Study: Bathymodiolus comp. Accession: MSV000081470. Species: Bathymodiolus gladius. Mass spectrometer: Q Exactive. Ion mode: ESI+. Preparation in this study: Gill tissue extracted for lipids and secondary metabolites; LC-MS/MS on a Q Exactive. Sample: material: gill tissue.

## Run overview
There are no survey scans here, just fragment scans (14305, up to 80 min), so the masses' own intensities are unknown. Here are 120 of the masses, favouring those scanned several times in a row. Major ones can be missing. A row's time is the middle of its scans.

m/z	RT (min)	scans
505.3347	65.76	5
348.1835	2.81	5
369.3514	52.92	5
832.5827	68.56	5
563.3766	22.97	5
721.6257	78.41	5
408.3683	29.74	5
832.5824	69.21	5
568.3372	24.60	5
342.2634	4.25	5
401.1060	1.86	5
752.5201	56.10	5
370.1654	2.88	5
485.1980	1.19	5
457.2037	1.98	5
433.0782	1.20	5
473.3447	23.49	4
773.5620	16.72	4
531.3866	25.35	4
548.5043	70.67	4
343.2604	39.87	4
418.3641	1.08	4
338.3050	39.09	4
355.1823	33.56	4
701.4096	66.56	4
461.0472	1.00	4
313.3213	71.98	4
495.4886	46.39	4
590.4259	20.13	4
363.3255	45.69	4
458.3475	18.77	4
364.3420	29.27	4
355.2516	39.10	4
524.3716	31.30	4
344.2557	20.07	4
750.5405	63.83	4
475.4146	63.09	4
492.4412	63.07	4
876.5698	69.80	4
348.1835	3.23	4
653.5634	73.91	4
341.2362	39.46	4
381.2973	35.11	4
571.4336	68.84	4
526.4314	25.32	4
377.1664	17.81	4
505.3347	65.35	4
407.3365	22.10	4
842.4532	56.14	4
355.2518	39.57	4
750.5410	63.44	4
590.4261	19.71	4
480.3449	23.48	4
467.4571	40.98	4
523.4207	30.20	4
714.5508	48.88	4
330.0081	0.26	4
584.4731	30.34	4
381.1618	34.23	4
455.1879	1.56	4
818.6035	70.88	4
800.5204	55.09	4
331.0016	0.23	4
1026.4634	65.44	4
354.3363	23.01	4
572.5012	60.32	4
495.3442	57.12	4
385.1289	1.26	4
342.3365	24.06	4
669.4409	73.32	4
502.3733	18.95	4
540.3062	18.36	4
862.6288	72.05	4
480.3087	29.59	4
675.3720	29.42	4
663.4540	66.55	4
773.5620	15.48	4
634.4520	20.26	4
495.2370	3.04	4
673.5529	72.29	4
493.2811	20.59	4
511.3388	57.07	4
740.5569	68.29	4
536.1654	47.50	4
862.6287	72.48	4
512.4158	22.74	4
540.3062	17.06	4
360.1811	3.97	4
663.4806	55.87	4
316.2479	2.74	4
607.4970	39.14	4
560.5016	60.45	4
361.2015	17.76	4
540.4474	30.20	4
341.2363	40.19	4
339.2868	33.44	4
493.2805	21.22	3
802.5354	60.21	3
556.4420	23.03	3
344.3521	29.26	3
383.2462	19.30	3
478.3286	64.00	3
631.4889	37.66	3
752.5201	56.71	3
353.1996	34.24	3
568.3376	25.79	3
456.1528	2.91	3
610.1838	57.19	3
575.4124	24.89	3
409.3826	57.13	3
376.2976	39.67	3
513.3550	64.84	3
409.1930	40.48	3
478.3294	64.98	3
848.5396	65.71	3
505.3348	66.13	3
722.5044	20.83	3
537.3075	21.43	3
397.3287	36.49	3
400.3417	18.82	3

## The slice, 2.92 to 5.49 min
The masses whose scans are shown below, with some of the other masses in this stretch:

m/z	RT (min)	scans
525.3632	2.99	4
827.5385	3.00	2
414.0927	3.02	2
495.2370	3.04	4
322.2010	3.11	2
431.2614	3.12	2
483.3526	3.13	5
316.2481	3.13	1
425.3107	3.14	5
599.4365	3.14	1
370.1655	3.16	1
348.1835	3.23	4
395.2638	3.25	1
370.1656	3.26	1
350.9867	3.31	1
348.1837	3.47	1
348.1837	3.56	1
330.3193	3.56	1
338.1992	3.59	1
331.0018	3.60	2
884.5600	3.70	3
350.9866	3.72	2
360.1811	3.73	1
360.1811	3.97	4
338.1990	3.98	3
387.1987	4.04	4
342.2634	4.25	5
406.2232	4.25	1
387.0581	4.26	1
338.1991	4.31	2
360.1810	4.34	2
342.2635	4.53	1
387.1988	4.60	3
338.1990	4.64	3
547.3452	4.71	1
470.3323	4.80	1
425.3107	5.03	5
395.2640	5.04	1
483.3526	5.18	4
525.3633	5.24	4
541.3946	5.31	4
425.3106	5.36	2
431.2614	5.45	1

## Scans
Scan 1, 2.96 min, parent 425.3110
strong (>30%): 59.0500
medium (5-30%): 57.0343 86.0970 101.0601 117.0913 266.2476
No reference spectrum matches. No confident formula. Small ions: 117.0913 C6H13O2+, 101.0601 C5H9O2+, 86.0970 C5H12N+.

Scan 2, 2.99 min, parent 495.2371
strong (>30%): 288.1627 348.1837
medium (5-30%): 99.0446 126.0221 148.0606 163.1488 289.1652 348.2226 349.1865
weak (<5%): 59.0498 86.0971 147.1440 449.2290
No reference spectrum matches. No confident formula. Small ions: 163.1488 C12H19+, 99.0446 C5H7O2+.

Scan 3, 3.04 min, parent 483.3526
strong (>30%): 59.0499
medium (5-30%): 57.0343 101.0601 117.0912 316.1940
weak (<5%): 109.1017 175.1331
[M+H]+ of C24H50O9; best candidate, uncertain: PPG (8), CC(O)COC(C)COC(C)COC(C)COC(C)COC(C)COC(C)COC(C)CO. Confidence 0.57. Class: Organooxygen compounds.
Assigned peaks:
  57.0343 = C3H5O+
  59.0499 = C3H7O+
  101.0601 = C5H9O2+
  117.0912 = C6H13O2+
Structure candidates for C24H50O9 [M+H]+, most likely first:
  PPG (8), CC(O)COC(C)COC(C)COC(C)COC(C)COC(C)COC(C)COC(C)CO: 0.57
  other: 0.43

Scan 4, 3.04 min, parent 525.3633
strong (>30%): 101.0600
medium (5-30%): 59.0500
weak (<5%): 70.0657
Ion formula probably C26H53O10+. Confidence 0.90.
Assigned peaks:
  59.0500 = C3H7O+
  101.0600 = C5H9O2+

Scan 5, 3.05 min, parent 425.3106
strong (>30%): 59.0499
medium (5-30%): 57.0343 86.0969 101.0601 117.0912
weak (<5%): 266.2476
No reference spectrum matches. No confident formula. Small ions: 117.0912 C6H13O2+, 101.0601 C5H9O2+, 86.0969 C5H12N+.

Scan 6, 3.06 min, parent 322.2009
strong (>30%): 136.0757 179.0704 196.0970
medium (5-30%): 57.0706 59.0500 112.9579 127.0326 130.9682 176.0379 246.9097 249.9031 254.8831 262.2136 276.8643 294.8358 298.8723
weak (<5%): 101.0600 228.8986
Tentatively methyl (2S)-3-(4-hydroxyphenyl)-2-(octanoylamino)propanoate, CCCCCCCC(=O)NC(Cc1ccc(O)cc1)C(=O)OC or a related isomer (C18H27NO4, [M+H]+). Confidence 0.52. Class: Carboxylic acids and derivatives.
Assigned peaks:
  57.0706 = C4H9+
  59.0500 = C3H7O+
  101.0600 = C5H9O2+
  136.0757 = C8H10NO+
  179.0704 = C10H11O3+
  196.0970 = C10H14NO3+
Structure candidates for C18H27NO4 [M+H]+, most likely first:
  methyl (2S)-3-(4-hydroxyphenyl)-2-(octanoylamino)propanoate, CCCCCCCC(=O)NC(Cc1ccc(O)cc1)C(=O)OC: 0.41
  other: 0.59

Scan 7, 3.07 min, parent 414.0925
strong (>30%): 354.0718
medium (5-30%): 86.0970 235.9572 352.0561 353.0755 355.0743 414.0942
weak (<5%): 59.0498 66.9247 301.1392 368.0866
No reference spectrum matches. No confident formula. Neutral losses: C2H4O2 to 354.0718. Small ions: 86.0970 C5H12N+.

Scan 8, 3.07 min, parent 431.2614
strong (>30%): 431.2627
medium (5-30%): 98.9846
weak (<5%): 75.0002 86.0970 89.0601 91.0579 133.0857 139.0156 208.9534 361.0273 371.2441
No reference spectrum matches. No confident formula. Small ions: 89.0601 C4H9O2+, 86.0970 C5H12N+.

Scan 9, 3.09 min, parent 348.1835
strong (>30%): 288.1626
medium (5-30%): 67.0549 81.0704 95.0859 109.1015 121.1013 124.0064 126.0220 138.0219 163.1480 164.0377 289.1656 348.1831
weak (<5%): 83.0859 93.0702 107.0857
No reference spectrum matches. No confident formula. Neutral losses: C2H4O2 to 288.1626. Small ions: 121.1013 C9H13+, 109.1015 C8H13+, 95.0859 C7H11+, 81.0704 C6H9+, 67.0549 C5H7+.

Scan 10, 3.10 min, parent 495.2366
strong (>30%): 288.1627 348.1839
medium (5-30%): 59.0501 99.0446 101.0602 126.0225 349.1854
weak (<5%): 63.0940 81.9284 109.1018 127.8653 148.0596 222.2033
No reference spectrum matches. Tentative formulas, best first: C23H36N4O6P+, score 0.13. Small ions: 101.0602 C5H9O2+, 99.0446 C5H7O2+.

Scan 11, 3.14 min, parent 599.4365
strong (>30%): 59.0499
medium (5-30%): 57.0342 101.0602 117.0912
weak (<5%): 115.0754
Tentatively CC(O)COC(C)COC(C)COC(C)COC(C)COCC(C)OCC(C)OCC(C)OCC(C)OCC(C)O or a related isomer (C30H62O11, [M+H]+). Confidence 0.52. Class: Organooxygen compounds.
Assigned peaks:
  57.0342 = C3H5O+
  59.0499 = C3H7O+
  101.0602 = C5H9O2+
  117.0912 = C6H13O2+

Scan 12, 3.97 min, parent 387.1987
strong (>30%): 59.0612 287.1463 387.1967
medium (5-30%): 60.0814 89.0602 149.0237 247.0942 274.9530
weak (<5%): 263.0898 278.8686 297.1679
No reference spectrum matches. No confident formula. Small ions: 89.0602 C4H9O2+, 60.0814 C3H10N+.

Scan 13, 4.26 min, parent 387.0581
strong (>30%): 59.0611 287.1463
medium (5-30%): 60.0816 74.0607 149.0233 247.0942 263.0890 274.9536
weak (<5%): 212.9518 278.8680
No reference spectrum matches. No confident formula. Small ions: 149.0233 C8H5O3+, 74.0607 C3H8NO+.

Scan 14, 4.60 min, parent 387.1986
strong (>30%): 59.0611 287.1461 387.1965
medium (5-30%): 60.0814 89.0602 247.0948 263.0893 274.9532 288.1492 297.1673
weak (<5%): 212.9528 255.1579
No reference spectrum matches. No confident formula. Small ions: 89.0602 C4H9O2+, 60.0814 C3H10N+.

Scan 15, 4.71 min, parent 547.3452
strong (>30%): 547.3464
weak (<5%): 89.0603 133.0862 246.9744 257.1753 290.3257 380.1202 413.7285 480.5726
Ion formula probably C26H52NaO10+. Another ion of the same compound would help confirm this.

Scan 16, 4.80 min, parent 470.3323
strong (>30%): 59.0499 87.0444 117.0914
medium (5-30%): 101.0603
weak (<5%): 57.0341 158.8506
Ion formula probably C22H48NO9+. Confidence 0.72.
Assigned peaks:
  59.0499 = C3H7O+
  87.0444 = C4H7O2+
  101.0603 = C5H9O2+
  117.0914 = C6H13O2+

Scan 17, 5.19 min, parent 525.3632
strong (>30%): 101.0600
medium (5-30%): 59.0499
Ion formula probably C26H53O10+. Confidence 0.51.
Assigned peaks:
  59.0499 = C3H7O+
  101.0600 = C5H9O2+
Structure candidates for C26H52O10 [M+H]+, most likely first:
  CC(=O)OCCCOCCCOCCCOCCCOCCCOCCCOCCCOCCCO: 0.20
  other: 0.80

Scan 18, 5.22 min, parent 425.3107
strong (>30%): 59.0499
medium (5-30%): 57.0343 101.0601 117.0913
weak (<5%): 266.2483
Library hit: PPG (7); C21H44O8; [M+H]+; CC(O)COC(C)COC(C)COC(C)COC(C)COC(C)COC(C)CO. Belongs to Organic oxygen compounds > Organooxygen compounds.
Assigned peaks:
  57.0343 = C3H5O+
  59.0499 = C3H7O+
  117.0913 = C6H13O2+

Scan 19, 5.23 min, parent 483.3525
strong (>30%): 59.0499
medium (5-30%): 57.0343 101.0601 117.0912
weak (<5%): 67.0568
Neutral formula C24H50O9 ([M+H]+); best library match PPG (8), SMILES CC(O)COC(C)COC(C)COC(C)COC(C)COC(C)COC(C)COC(C)CO. Compound class: Organic oxygen compounds > Organooxygen compounds.
Assigned peaks:
  57.0343 = C3H5O+
  59.0499 = C3H7O+
  117.0912 = C6H13O2+

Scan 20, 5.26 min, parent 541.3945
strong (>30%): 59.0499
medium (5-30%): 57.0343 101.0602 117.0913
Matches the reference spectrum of PPG (9). Formula C27H56O10, ion [M+H]+, structure CC(O)COC(C)COC(C)COC(C)COC(C)COC(C)COC(C)COC(C)COC(C)CO. (Organic oxygen compounds > Organooxygen compounds).
Assigned peaks:
  57.0343 = C3H5O+
  59.0499 = C3H7O+
  117.0913 = C6H13O2+

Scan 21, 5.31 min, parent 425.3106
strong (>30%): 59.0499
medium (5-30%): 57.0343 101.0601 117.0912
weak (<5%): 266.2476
[M+H]+, C21H44O8, CC(O)COC(C)COC(C)COC(C)COC(C)COC(C)COC(C)CO, PPG (7) [level 2]. Class: Organic oxygen compounds / Organooxygen compounds.
Assigned peaks:
  57.0343 = C3H5O+
  59.0499 = C3H7O+
  117.0912 = C6H13O2+

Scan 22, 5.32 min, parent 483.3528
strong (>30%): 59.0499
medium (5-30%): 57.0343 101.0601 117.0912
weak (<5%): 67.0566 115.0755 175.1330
Level 2: PPG (8) | C24H50O9 | [M+H]+ | CC(O)COC(C)COC(C)COC(C)COC(C)COC(C)COC(C)COC(C)CO. Belongs to Organic oxygen compounds > Organooxygen compounds.
Assigned peaks:
  57.0343 = C3H5O+
  59.0499 = C3H7O+
  115.0755 = C6H11O2+
  117.0912 = C6H13O2+
  175.1330 = C9H19O3+

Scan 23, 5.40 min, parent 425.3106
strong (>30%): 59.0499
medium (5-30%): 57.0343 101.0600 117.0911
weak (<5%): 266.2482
Putatively PPG (7) (C21H44O8, [M+H]+): OC(C)COC(C)COC(C)COC(C)COC(C)COC(C)COC(C)CO. (Organic oxygen compounds / Organooxygen compounds).
Assigned peaks:
  57.0343 = C3H5O+
  59.0499 = C3H7O+
  117.0911 = C6H13O2+

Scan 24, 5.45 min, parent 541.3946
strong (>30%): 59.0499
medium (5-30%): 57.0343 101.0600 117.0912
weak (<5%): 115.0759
Neutral formula C27H56O10 ([M+H]+); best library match PPG (9), SMILES CC(O)COC(C)COC(C)COC(C)COC(C)COC(C)COC(C)COC(C)COC(C)CO. Compound class: Organic oxygen compounds / Organooxygen compounds.
Assigned peaks:
  57.0343 = C3H5O+
  59.0499 = C3H7O+
  115.0759 = C6H11O2+
  117.0912 = C6H13O2+

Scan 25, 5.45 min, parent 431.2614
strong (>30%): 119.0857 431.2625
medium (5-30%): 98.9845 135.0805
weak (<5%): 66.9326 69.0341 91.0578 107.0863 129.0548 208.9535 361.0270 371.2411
Composition C20H40NaO8+; not identified further. Another ion of the same compound would help confirm this. Confidence 0.91.
Assigned peaks:
  69.0341 = C4H5O+
  119.0857 = C9H11+
  129.0548 = C6H9O3+
  135.0805 = C9H11O+
  431.2625 = C20H40NaO8+ precursor

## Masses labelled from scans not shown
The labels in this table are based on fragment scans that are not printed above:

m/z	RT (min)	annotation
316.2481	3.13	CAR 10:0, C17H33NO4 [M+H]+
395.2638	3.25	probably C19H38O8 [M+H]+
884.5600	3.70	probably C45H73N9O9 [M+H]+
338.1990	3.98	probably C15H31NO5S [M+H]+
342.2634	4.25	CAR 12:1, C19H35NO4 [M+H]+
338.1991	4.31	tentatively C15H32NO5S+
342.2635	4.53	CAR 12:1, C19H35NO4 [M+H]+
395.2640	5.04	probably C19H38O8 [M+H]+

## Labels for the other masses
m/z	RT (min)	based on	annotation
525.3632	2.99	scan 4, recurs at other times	tentatively C26H53O10+ (perhaps background, or a peak's tail)
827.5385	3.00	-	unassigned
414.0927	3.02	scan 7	unassigned
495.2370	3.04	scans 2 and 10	unassigned
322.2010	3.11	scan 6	tentatively methyl (2S)-3-(4-hydroxyphenyl)-2-(octanoylamino)propanoate or an isomer, C18H27NO4 [M+H]+
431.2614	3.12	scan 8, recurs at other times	unassigned (perhaps background, or a peak's tail)
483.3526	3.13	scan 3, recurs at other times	tentatively PPG (8), C24H50O9 [M+H]+, usually a lab contaminant (perhaps background, or a peak's tail)
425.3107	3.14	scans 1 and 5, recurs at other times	unassigned (perhaps background, or a peak's tail)
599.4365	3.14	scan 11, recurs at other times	tentatively CC(O)COC(C)COC(C)COC(C)COC(C)COCC(C)OCC(C)OCC(C)OCC(C)OCC(C)O or an isomer, C30H62O11 [M+H]+, usually a lab contaminant (perhaps background, or a peak's tail)
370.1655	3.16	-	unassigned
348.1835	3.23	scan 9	unassigned
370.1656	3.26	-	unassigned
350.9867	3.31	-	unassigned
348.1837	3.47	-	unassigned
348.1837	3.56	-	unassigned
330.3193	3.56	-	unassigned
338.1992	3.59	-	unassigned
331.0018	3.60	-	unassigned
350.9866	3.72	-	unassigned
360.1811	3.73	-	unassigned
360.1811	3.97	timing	probably [M+Na]+ of the molecule that gives 338.1990 (C15H31NO5S)
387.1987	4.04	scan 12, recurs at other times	unassigned (perhaps background, or a peak's tail)
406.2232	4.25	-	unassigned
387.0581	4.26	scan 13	unassigned
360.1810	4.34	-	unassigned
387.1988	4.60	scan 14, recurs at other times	unassigned (perhaps background, or a peak's tail)
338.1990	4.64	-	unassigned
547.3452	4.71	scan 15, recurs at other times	tentatively C26H52NaO10+ (perhaps background, or a peak's tail)
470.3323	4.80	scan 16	tentatively C22H48NO9+
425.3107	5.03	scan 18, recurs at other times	putatively PPG (7), C21H44O8 [M+H]+, usually a lab contaminant (perhaps background, or a peak's tail)
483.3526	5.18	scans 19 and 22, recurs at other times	putatively PPG (8), C24H50O9 [M+H]+, usually a lab contaminant (perhaps background, or a peak's tail)
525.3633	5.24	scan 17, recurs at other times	tentatively C26H53O10+ (perhaps background, or a peak's tail)
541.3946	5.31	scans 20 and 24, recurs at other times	putatively PPG (9), C27H56O10 [M+H]+, usually a lab contaminant (perhaps background, or a peak's tail)
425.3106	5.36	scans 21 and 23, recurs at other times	putatively PPG (7), C21H44O8 [M+H]+, usually a lab contaminant (perhaps background, or a peak's tail)
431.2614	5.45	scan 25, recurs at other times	probably C20H40NaO8+ (perhaps background, or a peak's tail)

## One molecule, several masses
- At 3.98 min, 2 masses probably come from one molecule, C15H31NO5S: 338.1990 [M+H]+ and 360.1811 [M+Na]+.